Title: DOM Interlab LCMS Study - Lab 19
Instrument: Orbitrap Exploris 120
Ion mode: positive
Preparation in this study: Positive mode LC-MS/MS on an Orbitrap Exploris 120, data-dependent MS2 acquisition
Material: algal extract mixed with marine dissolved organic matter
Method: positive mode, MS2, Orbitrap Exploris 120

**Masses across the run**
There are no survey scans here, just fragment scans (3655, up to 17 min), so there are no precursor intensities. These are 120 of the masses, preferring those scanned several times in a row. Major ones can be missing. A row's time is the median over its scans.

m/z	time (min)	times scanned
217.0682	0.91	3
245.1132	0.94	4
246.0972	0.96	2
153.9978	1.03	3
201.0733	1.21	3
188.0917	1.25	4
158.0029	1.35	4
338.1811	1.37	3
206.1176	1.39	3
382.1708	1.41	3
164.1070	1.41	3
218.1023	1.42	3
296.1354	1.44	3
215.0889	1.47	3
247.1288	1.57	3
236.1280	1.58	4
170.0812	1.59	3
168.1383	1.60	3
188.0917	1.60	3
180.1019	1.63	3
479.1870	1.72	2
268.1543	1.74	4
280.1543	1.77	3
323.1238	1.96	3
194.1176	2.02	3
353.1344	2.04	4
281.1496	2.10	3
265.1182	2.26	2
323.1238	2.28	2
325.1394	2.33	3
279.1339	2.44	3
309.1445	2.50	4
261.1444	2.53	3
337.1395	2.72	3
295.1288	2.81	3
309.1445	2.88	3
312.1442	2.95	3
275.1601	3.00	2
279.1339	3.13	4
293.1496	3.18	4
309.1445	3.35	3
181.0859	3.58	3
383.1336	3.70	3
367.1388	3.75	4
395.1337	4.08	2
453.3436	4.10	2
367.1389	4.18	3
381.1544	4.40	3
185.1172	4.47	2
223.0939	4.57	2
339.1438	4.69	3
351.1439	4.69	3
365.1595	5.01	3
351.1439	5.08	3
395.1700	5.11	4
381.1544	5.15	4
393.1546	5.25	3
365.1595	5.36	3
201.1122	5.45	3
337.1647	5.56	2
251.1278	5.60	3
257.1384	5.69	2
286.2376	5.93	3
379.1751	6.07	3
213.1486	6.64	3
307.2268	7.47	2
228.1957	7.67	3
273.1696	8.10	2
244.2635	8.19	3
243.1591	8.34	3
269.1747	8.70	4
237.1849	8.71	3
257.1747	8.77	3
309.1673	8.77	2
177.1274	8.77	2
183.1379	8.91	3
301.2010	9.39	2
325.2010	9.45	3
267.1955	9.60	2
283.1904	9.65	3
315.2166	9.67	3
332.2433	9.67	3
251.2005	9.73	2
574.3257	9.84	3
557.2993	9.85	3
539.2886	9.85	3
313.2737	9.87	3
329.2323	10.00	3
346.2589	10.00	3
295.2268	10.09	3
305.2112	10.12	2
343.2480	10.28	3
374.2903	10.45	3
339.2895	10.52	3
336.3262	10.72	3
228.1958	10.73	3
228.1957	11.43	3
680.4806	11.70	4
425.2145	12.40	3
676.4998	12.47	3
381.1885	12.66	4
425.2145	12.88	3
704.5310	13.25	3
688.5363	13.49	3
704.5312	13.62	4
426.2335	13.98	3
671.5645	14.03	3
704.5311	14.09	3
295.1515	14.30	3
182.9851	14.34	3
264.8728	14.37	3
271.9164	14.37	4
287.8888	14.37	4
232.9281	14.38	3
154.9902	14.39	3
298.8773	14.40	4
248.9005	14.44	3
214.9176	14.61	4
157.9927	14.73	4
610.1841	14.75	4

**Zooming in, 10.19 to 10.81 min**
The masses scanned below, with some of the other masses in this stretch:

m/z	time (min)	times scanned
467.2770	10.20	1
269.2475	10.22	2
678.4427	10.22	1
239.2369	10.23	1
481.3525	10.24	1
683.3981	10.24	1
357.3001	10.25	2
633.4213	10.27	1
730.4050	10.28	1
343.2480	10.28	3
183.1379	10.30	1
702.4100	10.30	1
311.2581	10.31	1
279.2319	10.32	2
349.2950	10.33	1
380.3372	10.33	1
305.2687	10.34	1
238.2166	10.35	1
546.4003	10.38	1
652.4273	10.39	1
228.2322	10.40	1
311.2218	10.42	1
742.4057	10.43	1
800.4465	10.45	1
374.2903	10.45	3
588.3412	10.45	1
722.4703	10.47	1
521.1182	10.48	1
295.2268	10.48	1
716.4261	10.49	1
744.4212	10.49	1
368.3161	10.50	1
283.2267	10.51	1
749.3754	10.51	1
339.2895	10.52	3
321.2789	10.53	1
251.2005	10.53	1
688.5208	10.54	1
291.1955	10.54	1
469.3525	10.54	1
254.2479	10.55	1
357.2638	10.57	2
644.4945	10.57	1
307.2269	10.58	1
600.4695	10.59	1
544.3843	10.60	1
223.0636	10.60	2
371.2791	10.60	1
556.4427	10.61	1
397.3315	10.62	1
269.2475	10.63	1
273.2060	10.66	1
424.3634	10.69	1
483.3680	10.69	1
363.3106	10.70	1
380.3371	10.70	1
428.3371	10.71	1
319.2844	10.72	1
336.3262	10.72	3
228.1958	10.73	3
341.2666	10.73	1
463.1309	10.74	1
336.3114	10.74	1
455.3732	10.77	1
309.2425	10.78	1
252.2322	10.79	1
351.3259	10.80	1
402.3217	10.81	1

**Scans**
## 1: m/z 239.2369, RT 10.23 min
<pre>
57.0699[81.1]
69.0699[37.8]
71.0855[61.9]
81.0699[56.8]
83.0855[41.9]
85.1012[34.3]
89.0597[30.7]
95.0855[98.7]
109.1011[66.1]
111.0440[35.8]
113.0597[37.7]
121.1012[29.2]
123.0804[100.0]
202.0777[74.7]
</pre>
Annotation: C16H31O+; most likely C16H30O as [M+H]+. No structure assigned.
Peak formulas, by exact mass: 109.1011: C8H13+ (loss of C8H18O); 95.0855: C7H11+ (loss of C9H20O); 85.1012: C6H13+ (loss of C10H18O); 83.0855: C6H11+ (loss of C10H20O); 81.0699: C6H9+ (loss of C10H22O); 71.0855: C5H11+ (loss of C11H20O); 69.0699: C5H9+ (loss of C11H22O); 57.0699: C4H9+ (loss of C12H22O)

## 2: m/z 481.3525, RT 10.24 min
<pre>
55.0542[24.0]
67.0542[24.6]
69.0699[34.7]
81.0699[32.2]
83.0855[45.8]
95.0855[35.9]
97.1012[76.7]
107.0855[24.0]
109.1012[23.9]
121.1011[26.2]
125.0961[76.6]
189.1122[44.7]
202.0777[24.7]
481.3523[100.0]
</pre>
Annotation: Best ion formula, uncertain: C28H49O6+.
Peak formulas, by exact mass: 481.3523: C28H49O6+ precursor; 189.1122: C9H17O4+; 125.0961: C8H13O+; 109.1012: C8H13+; 107.0855: C8H11+; 97.1012: C7H13+; 95.0855: C7H11+; 83.0855: C6H11+; 81.0699: C6H9+; 69.0699: C5H9+; 67.0542: C5H7+; 55.0542: C4H7+

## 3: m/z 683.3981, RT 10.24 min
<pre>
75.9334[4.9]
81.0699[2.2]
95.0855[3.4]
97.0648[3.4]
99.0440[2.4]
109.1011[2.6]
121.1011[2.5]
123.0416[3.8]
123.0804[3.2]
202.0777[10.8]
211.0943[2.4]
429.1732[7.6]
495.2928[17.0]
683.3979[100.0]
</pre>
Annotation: C34H60NaO12+; most likely C34H60O12 as [M+Na]+. No structure assigned. This ion alone may not settle the call.
Peak formulas, by exact mass: 683.3979: C34H60NaO12+ precursor; 495.2928: C25H44NaO8+ (loss of C9H16O4); 429.1732: C18H30NaO10+; 211.0943: C9H16NaO4+; 123.0416: C5H8NaO2+; 109.1011: C8H13+; 99.0440: C5H7O2+; 97.0648: C6H9O+; 95.0855: C7H11+; 81.0699: C6H9+

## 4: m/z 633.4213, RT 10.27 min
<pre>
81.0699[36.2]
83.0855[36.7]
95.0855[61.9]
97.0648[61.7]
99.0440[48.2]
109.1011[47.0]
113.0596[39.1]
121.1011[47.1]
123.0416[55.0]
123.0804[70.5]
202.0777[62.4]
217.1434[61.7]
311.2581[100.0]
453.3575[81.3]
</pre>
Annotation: Neutral losses: C6H12O6 to 453.3575. Candidate ion formulas, none certain: C33H61O11+ 0.72. If right, neutral C33H60O11, [M+H]+. Under C33H61O11+: assigned ions: 453.3575 C27H49O5+, 311.2581 C19H35O3+, 217.1434 C11H21O4+, 113.0596 C6H9O2+, 109.1011 C8H13+, 99.0440 C5H7O2+, 97.0648 C6H9O+, 95.0855 C7H11+, 83.0855 C6H11+, 81.0699 C6H9+. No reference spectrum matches.

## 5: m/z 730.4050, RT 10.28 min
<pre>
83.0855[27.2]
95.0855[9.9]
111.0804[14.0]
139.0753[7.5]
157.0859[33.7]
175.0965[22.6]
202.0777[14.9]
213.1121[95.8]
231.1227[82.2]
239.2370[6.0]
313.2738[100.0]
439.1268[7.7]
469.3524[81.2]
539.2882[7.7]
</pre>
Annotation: Tentatively the lipid SQDG 24:1;O2 (C33H60O14S, [M+NH4]+).
Peak formulas, by exact mass: 539.2882: C25H47O10S+ (loss of C8H17NO4); 469.3524: C27H49O6+; 313.2738: C19H37O3+; 239.2370: C16H31O+; 231.1227: C11H19O5+; 213.1121: C11H17O4+; 175.0965: C8H15O4+; 157.0859: C8H13O3+; 139.0753: C8H11O2+; 111.0804: C7H11O+; 95.0855: C7H11+; 83.0855: C6H11+

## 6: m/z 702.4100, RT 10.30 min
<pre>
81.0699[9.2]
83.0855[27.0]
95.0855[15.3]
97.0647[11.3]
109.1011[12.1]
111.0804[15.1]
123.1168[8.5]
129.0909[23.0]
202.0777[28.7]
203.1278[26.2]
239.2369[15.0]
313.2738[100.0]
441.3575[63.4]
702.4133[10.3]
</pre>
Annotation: Tentatively the lipid SQDG 23:0;O (C32H60O13S, [M+NH4]+).
Peak formulas, by exact mass: 702.4133: C32H64NO13S+ precursor; 441.3575: C26H49O5+; 313.2738: C19H37O3+; 239.2369: C16H31O+; 203.1278: C10H19O4+; 129.0909: C7H13O2+; 123.1168: C9H15+; 111.0804: C7H11O+; 109.1011: C8H13+; 97.0647: C6H9O+; 95.0855: C7H11+; 83.0855: C6H11+; 81.0699: C6H9+

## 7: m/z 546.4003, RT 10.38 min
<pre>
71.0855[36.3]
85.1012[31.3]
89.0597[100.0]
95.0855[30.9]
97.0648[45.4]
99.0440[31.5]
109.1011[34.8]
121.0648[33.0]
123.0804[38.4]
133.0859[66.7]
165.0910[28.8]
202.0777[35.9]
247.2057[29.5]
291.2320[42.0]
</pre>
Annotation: [M+NH4]+ of C29H52O8; a weak lead is CCCCCCCCCc1ccc(OCCOCCOCCOCCOCCOCCOCCO)cc1 or something close to it.
Peak formulas, by exact mass: 291.2320: C19H31O2+; 247.2057: C17H27O+; 165.0910: C10H13O2+; 121.0648: C8H9O+; 109.1011: C8H13+; 99.0440: C5H7O2+; 97.0648: C6H9O+; 95.0855: C7H11+; 85.1012: C6H13+; 71.0855: C5H11+
Possible structures for C29H52O8 [M+NH4]+ (probability): CCCCCCCCCc1ccc(OCCOCCOCCOCCOCCOCCOCCO)cc1 (0.26); CCCCCCC(C)(C)c1ccc(OCCOCCOCCOCCOCCOCCOCCO)cc1 (0.19); CCCCCCCCCc1ccccc1OCCOCCOCCOCCOCCOCCOCCO (0.05); other (0.50)

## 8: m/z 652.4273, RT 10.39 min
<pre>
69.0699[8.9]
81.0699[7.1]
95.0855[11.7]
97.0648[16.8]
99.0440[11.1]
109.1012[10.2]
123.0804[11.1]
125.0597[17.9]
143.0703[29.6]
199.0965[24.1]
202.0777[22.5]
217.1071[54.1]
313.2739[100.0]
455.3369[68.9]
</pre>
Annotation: Candidate ion formulas, none certain: C32H62NO12+ 0.72. If right, neutral C32H58O12, [M+NH4]+. Under C32H62NO12+: peaks explained: 455.3369 C26H47O6+, 313.2739 C19H37O3+, 217.1071 C10H17O5+, 199.0965 C10H15O4+, 143.0703 C7H11O3+, 125.0597 C7H9O2+, 109.1012 C8H13+, 99.0440 C5H7O2+, 97.0648 C6H9O+, 95.0855 C7H11+, 81.0699 C6H9+, 69.0699 C5H9+. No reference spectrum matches.

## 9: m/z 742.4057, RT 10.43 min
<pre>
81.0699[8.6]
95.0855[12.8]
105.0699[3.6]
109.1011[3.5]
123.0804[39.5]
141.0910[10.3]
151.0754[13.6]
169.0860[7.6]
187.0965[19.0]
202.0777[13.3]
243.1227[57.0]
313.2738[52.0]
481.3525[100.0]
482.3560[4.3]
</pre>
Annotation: Fragments with one fitting formula: 169.0860 C9H13O3+, 151.0754 C9H11O2+, 141.0910 C8H13O2+, 95.0855 C7H11+, 81.0699 C6H9+. Candidate ion formulas, none certain: C43H56N3O8+ 0.09. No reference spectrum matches.

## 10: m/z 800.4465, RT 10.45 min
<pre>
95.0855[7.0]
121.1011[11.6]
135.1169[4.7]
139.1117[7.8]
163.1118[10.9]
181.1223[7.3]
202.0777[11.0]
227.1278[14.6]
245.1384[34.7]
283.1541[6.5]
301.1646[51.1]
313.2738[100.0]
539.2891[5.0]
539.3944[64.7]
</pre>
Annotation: Tentatively the lipid SQDG 28:2;O3 (C37H66O15S, [M+NH4]+).
Peak formulas, by exact mass: 539.3944: C31H55O7+; 539.2891: C25H47O10S+; 313.2738: C19H37O3+; 301.1646: C15H25O6+; 283.1541: C15H23O5+; 245.1384: C12H21O5+; 227.1278: C12H19O4+; 181.1223: C11H17O2+; 163.1118: C11H15O+; 139.1117: C9H15O+; 135.1169: C10H15+; 95.0855: C7H11+

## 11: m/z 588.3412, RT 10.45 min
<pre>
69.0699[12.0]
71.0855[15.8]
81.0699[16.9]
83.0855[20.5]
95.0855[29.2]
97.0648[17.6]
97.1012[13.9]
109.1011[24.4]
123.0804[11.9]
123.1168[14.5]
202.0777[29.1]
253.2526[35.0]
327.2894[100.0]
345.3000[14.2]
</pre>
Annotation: Fragments with one fitting formula: 123.1168 C9H15+, 109.1011 C8H13+, 97.1012 C7H13+, 97.0648 C6H9O+, 95.0855 C7H11+, 83.0855 C6H11+, 81.0699 C6H9+, 71.0855 C5H11+, 69.0699 C5H9+. Candidate ion formulas, none certain: C28H51N3O8P+ 0.22; C26H54NO11S+ 0.09. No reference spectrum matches.

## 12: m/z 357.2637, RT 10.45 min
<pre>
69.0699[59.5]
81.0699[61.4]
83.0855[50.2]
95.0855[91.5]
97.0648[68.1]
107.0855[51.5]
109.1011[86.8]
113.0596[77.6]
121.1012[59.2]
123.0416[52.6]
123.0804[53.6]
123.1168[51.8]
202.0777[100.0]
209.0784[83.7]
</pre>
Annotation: C20H37O5+; most likely C20H36O5 as [M+H]+. No structure assigned.
Peak formulas, by exact mass: 123.1168: C9H15+; 113.0596: C6H9O2+; 109.1011: C8H13+; 107.0855: C8H11+; 97.0648: C6H9O+; 95.0855: C7H11+; 83.0855: C6H11+; 81.0699: C6H9+; 69.0699: C5H9+

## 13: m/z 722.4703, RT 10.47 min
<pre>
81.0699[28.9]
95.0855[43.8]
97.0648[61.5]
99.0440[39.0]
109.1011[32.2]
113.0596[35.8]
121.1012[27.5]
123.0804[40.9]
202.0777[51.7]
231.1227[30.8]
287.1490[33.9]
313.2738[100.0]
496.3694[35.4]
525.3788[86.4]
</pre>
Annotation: Fragments with one fitting formula: 113.0596 C6H9O2+, 109.1011 C8H13+, 99.0440 C5H7O2+, 97.0648 C6H9O+, 95.0855 C7H11+, 81.0699 C6H9+. Candidate ion formulas, none certain: C36H68NO13+ 0.08. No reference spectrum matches.

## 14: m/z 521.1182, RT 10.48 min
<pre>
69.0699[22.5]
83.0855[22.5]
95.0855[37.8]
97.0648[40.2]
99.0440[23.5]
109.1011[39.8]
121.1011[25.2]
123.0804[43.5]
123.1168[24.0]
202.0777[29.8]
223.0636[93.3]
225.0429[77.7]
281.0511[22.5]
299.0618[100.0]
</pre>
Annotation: Fragments with one fitting formula: 123.1168 C9H15+, 109.1011 C8H13+, 99.0440 C5H7O2+, 97.0648 C6H9O+, 95.0855 C7H11+, 83.0855 C6H11+, 69.0699 C5H9+. Formula: undetermined. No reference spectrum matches.

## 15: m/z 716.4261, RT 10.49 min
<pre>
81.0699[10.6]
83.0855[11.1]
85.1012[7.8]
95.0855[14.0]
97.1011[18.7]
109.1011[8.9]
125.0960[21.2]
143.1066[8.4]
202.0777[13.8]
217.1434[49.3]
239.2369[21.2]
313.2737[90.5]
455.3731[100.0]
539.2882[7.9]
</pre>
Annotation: Fragments with one fitting formula: 143.1066 C8H15O2+, 125.0960 C8H13O+, 109.1011 C8H13+, 97.1011 C7H13+, 95.0855 C7H11+, 85.1012 C6H13+, 83.0855 C6H11+, 81.0699 C6H9+. Candidate ion formulas, none certain: C38H64NNaO8P+ 0.11. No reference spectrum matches.

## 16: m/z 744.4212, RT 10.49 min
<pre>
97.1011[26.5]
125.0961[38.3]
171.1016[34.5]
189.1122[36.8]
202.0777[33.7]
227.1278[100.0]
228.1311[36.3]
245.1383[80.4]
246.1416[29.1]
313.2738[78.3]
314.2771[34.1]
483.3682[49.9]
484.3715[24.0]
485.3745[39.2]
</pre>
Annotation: Tentatively the lipid SQDG 25:1;O2 (C34H62O14S, [M+NH4]+).
Peak formulas, by exact mass: 483.3682: C28H51O6+; 313.2738: C19H37O3+; 245.1383: C12H21O5+; 227.1278: C12H19O4+; 189.1122: C9H17O4+; 171.1016: C9H15O3+; 125.0961: C8H13O+; 97.1011: C7H13+

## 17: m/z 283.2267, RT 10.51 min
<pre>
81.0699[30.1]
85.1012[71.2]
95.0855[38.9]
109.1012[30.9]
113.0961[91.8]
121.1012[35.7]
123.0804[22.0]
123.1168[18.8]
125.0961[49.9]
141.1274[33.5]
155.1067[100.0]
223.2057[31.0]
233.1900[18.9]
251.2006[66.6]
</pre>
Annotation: Tentatively the lipid FA 16:2;O methyl ester (C17H30O3, [M+H]+).
Peak formulas, by exact mass: 251.2006: C16H27O2+ (loss of CH4O); 233.1900: C16H25O+; 223.2057: C15H27O+ (loss of C2H4O2); 155.1067: C9H15O2+ (loss of C8H16O); 141.1274: C9H17O+ (loss of C8H14O2); 125.0961: C8H13O+ (loss of C9H18O2); 123.1168: C9H15+ (loss of C8H16O3); 113.0961: C7H13O+ (loss of C10H18O2); 109.1012: C8H13+ (loss of C9H18O3); 95.0855: C7H11+ (loss of C10H20O3); 85.1012: C6H13+ (loss of C11H18O3); 81.0699: C6H9+

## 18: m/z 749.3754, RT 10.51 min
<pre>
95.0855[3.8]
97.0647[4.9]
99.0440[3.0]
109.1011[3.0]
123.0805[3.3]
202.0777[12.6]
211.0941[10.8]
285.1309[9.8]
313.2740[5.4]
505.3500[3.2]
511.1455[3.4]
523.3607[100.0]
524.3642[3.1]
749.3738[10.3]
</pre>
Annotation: Appears at about the same time as scan 16, and the two masses fit one molecule, C34H62O14S, as [M+NH4]+ there and [M+Na]+ here. Tentatively the lipid SQDG 25:1;O2 (C34H62O14S, [M+Na]+). This ion alone may not settle the call.
Peak formulas, by exact mass: 749.3738: C34H62NaO14S+ precursor; 523.3607: C28H52NaO7+; 313.2740: C19H37O3+; 211.0941: C9H16NaO4+; 97.0647: C6H9O+

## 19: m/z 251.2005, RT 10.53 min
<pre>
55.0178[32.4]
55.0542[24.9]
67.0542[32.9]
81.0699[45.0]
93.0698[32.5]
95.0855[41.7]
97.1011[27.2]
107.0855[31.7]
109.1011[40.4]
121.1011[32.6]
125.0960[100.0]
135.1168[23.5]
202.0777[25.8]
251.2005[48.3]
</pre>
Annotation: Composition C16H27O2+; not identified further.
Peak formulas, by exact mass: 251.2005: C16H27O2+ precursor; 135.1168: C10H15+ (loss of C6H12O2); 125.0960: C8H13O+ (loss of C8H14O); 109.1011: C8H13+ (loss of C8H14O2); 107.0855: C8H11+ (loss of C8H16O2); 97.1011: C7H13+ (loss of C9H14O2); 95.0855: C7H11+ (loss of C9H16O2); 93.0698: C7H9+ (loss of C9H18O2); 81.0699: C6H9+ (loss of C10H18O2); 67.0542: C5H7+ (loss of C11H20O2); 55.0542: C4H7+ (loss of C12H20O2); 55.0178: C3H3O+ (loss of C13H24O)

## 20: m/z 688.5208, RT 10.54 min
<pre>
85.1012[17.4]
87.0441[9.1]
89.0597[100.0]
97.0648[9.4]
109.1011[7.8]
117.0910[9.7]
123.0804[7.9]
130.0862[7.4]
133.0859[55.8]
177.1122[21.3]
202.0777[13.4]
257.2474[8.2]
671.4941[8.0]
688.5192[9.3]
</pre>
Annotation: Composition C34H74NO12+; not identified further. Class: Organooxygen compounds.
Peak formulas, by exact mass: 688.5192: C34H74NO12+ precursor; 671.4941: C34H71O12+ (loss of NH3); 257.2474: C16H33O2+; 177.1122: C8H17O4+; 133.0859: C6H13O3+; 117.0910: C6H13O2+; 109.1011: C8H13+; 97.0648: C6H9O+; 89.0597: C4H9O2+; 87.0441: C4H7O2+; 85.1012: C6H13+

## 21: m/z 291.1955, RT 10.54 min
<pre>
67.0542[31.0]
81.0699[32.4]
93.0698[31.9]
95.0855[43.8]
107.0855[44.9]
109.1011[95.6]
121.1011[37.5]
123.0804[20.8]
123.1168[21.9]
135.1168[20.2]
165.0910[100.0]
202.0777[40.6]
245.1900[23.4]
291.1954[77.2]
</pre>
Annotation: Composition C18H27O3+; not identified further.
Peak formulas, by exact mass: 291.1954: C18H27O3+ precursor; 245.1900: C17H25O+ (loss of CH2O2); 165.0910: C10H13O2+ (loss of C8H14O); 135.1168: C10H15+ (loss of C8H12O3); 123.1168: C9H15+ (loss of C9H12O3); 109.1011: C8H13+ (loss of C10H14O3); 107.0855: C8H11+ (loss of C10H16O3); 95.0855: C7H11+ (loss of C11H16O3); 93.0698: C7H9+ (loss of C11H18O3); 81.0699: C6H9+; 67.0542: C5H7+

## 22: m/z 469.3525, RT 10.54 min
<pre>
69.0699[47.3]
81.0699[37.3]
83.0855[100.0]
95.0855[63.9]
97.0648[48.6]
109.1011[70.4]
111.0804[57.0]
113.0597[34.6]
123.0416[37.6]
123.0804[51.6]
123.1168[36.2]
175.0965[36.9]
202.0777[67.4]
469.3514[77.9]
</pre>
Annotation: Best ion formula, uncertain: C27H49O6+. A better scan would help confirm this.
Peak formulas, by exact mass: 469.3514: C27H49O6+ precursor; 175.0965: C8H15O4+; 123.1168: C9H15+; 113.0597: C6H9O2+; 111.0804: C7H11O+; 109.1011: C8H13+; 97.0648: C6H9O+; 95.0855: C7H11+; 83.0855: C6H11+; 81.0699: C6H9+; 69.0699: C5H9+

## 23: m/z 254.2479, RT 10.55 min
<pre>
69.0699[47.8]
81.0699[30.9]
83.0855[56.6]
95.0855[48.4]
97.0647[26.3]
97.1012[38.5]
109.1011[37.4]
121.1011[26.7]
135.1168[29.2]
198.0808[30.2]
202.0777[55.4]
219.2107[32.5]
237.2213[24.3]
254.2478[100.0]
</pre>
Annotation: C16H32NO+; most likely C16H31NO as [M+H]+. No structure assigned.
Peak formulas, by exact mass: 254.2478: C16H32NO+ precursor; 237.2213: C16H29O+ (loss of NH3); 219.2107: C16H27+ (loss of H2O + NH3); 135.1168: C10H15+; 109.1011: C8H13+ (loss of C8H19NO); 97.1012: C7H13+ (loss of C9H19NO); 97.0647: C6H9O+ (loss of C10H23N); 95.0855: C7H11+ (loss of C9H21NO); 83.0855: C6H11+ (loss of C10H21NO); 81.0699: C6H9+ (loss of C10H23NO); 69.0699: C5H9+ (loss of C11H23NO)

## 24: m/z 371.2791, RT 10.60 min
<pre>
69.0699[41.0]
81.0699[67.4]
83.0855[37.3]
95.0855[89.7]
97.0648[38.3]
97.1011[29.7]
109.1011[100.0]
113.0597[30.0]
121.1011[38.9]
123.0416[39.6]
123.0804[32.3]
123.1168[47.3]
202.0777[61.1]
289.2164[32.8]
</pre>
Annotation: C21H39O5+; most likely C21H38O5 as [M+H]+. No structure assigned.
Peak formulas, by exact mass: 289.2164: C19H29O2+; 123.1168: C9H15+; 113.0597: C6H9O2+; 109.1011: C8H13+; 97.1011: C7H13+; 97.0648: C6H9O+; 95.0855: C7H11+; 83.0855: C6H11+; 81.0699: C6H9+; 69.0699: C5H9+

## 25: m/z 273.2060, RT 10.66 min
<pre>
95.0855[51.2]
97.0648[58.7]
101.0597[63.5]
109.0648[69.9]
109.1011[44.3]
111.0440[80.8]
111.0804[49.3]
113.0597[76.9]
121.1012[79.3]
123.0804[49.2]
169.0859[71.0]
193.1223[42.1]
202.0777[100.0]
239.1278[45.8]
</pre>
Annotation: C15H29O4+; most likely C15H28O4 as [M+H]+. No structure assigned.
Peak formulas, by exact mass: 193.1223: C12H17O2+; 113.0597: C6H9O2+ (loss of C9H20O2); 111.0804: C7H11O+ (loss of C8H18O3); 111.0440: C6H7O2+; 109.1011: C8H13+ (loss of C7H16O4); 109.0648: C7H9O+; 101.0597: C5H9O2+ (loss of C10H20O2); 97.0648: C6H9O+ (loss of C9H20O3); 95.0855: C7H11+ (loss of C8H18O4)

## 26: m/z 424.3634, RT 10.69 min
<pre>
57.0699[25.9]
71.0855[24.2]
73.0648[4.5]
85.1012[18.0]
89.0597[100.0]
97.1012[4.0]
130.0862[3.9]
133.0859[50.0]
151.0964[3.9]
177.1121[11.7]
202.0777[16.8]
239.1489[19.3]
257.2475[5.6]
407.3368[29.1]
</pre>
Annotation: [M+NH4]+ of C22H46O6; probably Laureth-5, CCCCCCCCCCCCOCCOCCOCCOCCOCCO or a near isomer. Class: Organooxygen compounds.
Peak formulas, by exact mass: 407.3368: C22H47O6+ (loss of NH3); 239.1489: C10H23O6+ (loss of C12H27N); 97.1012: C7H13+; 85.1012: C6H13+; 73.0648: C4H9O+; 71.0855: C5H11+; 57.0699: C4H9+

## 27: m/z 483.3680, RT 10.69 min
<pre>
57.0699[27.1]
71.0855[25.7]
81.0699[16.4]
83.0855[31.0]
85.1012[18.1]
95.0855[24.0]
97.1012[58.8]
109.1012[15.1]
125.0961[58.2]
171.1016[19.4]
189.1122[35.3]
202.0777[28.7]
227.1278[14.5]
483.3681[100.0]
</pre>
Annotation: Candidate ion formulas, none certain: C28H51O6+ 0.89. If right, neutral C28H50O6, [M+H]+. Under C28H51O6+: peaks explained: 227.1278 C12H19O4+, 189.1122 C9H17O4+, 171.1016 C9H15O3+, 125.0961 C8H13O+, 109.1012 C8H13+, 97.1012 C7H13+, 95.0855 C7H11+, 85.1012 C6H13+, 83.0855 C6H11+, 81.0699 C6H9+, 71.0855 C5H11+, 57.0699 C4H9+. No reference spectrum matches.

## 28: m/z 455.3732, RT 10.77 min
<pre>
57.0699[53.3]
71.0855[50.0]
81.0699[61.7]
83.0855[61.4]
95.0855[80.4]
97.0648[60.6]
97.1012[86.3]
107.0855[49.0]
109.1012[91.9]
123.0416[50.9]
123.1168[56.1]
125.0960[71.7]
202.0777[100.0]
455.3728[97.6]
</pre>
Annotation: C27H51O5+; most likely C27H50O5 as [M+H]+. No structure assigned.
Peak formulas, by exact mass: 455.3728: C27H51O5+ precursor; 125.0960: C8H13O+; 123.1168: C9H15+; 109.1012: C8H13+; 107.0855: C8H11+; 97.1012: C7H13+; 97.0648: C6H9O+; 95.0855: C7H11+; 83.0855: C6H11+; 81.0699: C6H9+; 71.0855: C5H11+; 57.0699: C4H9+

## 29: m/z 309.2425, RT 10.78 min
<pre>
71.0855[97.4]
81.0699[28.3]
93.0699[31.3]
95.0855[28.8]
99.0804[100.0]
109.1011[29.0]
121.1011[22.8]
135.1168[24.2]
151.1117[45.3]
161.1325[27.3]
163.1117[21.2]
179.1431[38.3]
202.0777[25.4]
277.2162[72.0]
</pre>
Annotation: Tentatively the lipid FA 18:3;O methyl ester (C19H32O3, [M+H]+).
Peak formulas, by exact mass: 277.2162: C18H29O2+ (loss of CH4O); 179.1431: C12H19O+ (loss of C7H14O2); 163.1117: C11H15O+ (loss of C8H18O2); 161.1325: C12H17+ (loss of C7H16O3); 151.1117: C10H15O+ (loss of C9H18O2); 135.1168: C10H15+ (loss of C9H18O3); 109.1011: C8H13+; 99.0804: C6H11O+; 95.0855: C7H11+; 93.0699: C7H9+; 81.0699: C6H9+; 71.0855: C5H11+

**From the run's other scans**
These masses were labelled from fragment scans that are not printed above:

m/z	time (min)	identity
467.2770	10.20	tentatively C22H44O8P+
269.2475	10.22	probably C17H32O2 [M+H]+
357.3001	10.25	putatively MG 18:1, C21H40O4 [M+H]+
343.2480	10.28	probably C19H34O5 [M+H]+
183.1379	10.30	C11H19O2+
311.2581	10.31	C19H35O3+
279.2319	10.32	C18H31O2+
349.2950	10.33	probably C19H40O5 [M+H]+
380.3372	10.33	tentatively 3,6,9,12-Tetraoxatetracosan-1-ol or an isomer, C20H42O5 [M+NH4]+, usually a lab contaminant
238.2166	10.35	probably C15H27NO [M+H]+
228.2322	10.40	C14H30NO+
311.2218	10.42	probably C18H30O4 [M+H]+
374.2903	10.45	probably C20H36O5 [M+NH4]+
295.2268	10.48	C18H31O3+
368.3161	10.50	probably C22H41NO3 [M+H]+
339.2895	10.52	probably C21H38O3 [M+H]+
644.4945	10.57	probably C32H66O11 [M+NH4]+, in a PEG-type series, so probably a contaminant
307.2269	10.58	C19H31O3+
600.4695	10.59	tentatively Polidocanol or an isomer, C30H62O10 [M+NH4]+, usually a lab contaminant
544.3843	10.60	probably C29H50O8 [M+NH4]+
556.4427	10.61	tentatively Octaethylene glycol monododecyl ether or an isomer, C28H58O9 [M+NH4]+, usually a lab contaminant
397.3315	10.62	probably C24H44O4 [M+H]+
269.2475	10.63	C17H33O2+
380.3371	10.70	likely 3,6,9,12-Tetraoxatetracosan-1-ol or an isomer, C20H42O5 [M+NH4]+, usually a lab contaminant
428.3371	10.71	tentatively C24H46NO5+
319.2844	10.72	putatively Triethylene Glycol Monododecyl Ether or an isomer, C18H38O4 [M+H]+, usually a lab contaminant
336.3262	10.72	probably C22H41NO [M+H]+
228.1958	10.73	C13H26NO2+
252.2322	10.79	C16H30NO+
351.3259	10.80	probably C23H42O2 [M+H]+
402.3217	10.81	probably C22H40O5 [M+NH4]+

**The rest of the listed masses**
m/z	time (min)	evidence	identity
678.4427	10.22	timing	probably [M+NH4]+ of the molecule that gives 683.3981 (C34H60O12)
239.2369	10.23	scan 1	probably C16H30O [M+H]+
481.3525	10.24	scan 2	tentatively C28H49O6+
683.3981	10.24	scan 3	probably C34H60O12 [M+Na]+
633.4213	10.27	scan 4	unlabelled
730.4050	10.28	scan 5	tentatively SQDG 24:1;O2, C33H60O14S [M+NH4]+
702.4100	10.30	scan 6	tentatively SQDG 23:0;O, C32H60O13S [M+NH4]+
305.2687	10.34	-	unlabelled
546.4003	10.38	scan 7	tentatively CCCCCCCCCc1ccc(OCCOCCOCCOCCOCCOCCOCCO)cc1 or an isomer, C29H52O8 [M+NH4]+, usually a lab contaminant
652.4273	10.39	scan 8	unlabelled
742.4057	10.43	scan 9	unlabelled
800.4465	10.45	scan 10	tentatively SQDG 28:2;O3, C37H66O15S [M+NH4]+
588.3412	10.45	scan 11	unlabelled
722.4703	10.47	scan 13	unlabelled
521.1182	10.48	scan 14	unlabelled
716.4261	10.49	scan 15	unlabelled
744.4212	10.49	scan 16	tentatively SQDG 25:1;O2, C34H62O14S [M+NH4]+
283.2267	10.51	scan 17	tentatively FA 16:2;O methyl ester, C17H30O3 [M+H]+
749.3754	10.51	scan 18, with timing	probably [M+Na]+ of the molecule that gives 744.4212 (tentatively SQDG 25:1;O2)
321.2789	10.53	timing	probably [M+H-H2O]+ of the molecule that gives 339.2895 (C21H38O3)
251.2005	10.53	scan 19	C16H27O2+
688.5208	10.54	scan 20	C34H74NO12+, in a PEG-type series, so probably a contaminant
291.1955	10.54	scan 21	C18H27O3+
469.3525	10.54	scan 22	tentatively C27H49O6+
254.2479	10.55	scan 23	probably C16H31NO [M+H]+
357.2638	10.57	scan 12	probably C20H36O5 [M+H]+
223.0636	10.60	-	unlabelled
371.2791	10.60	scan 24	probably C21H38O5 [M+H]+
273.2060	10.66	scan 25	probably C15H28O4 [M+H]+
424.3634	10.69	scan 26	likely Laureth-5 or an isomer, C22H46O6 [M+NH4]+, usually a lab contaminant
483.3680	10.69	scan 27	unlabelled
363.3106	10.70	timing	probably [M+H]+ of the molecule that gives 380.3371 (likely 3,6,9,12-Tetraoxatetracosan-1-ol or an isomer), usually a lab contaminant
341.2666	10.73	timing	probably [M+Na]+ of the molecule that gives 319.2844 (putatively Triethylene Glycol Monododecyl Ether or an isomer), usually a lab contaminant
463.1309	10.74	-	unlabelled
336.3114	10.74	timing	probably [M+NH4]+ of the molecule that gives 319.2844 (putatively Triethylene Glycol Monododecyl Ether or an isomer), usually a lab contaminant
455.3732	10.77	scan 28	probably C27H50O5 [M+H]+
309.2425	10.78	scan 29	tentatively FA 18:3;O methyl ester, C19H32O3 [M+H]+

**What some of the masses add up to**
- At 10.24 min, 2 masses probably come from one molecule, C34H60O12: 683.3981 [M+Na]+ and 678.4427 [M+NH4]+.
- At 10.49 min, 2 masses probably come from one molecule, tentatively SQDG 25:1;O2 (C34H62O14S): 744.4212 [M+NH4]+ and 749.3754 [M+Na]+.
- At 10.52 min, 2 masses probably come from one molecule, C21H38O3: 339.2895 [M+H]+ and 321.2789 [M+H-H2O]+.
- At 10.70 min, 2 masses probably come from one molecule, likely 3,6,9,12-Tetraoxatetracosan-1-ol or an isomer (C20H42O5), usually a lab contaminant: 380.3371 [M+NH4]+ and 363.3106 [M+H]+.
- At 10.72 min, 3 masses probably come from one molecule, putatively Triethylene Glycol Monododecyl Ether or an isomer (C18H38O4), usually a lab contaminant: 319.2844 [M+H]+, 341.2666 [M+Na]+ and 336.3114 [M+NH4]+.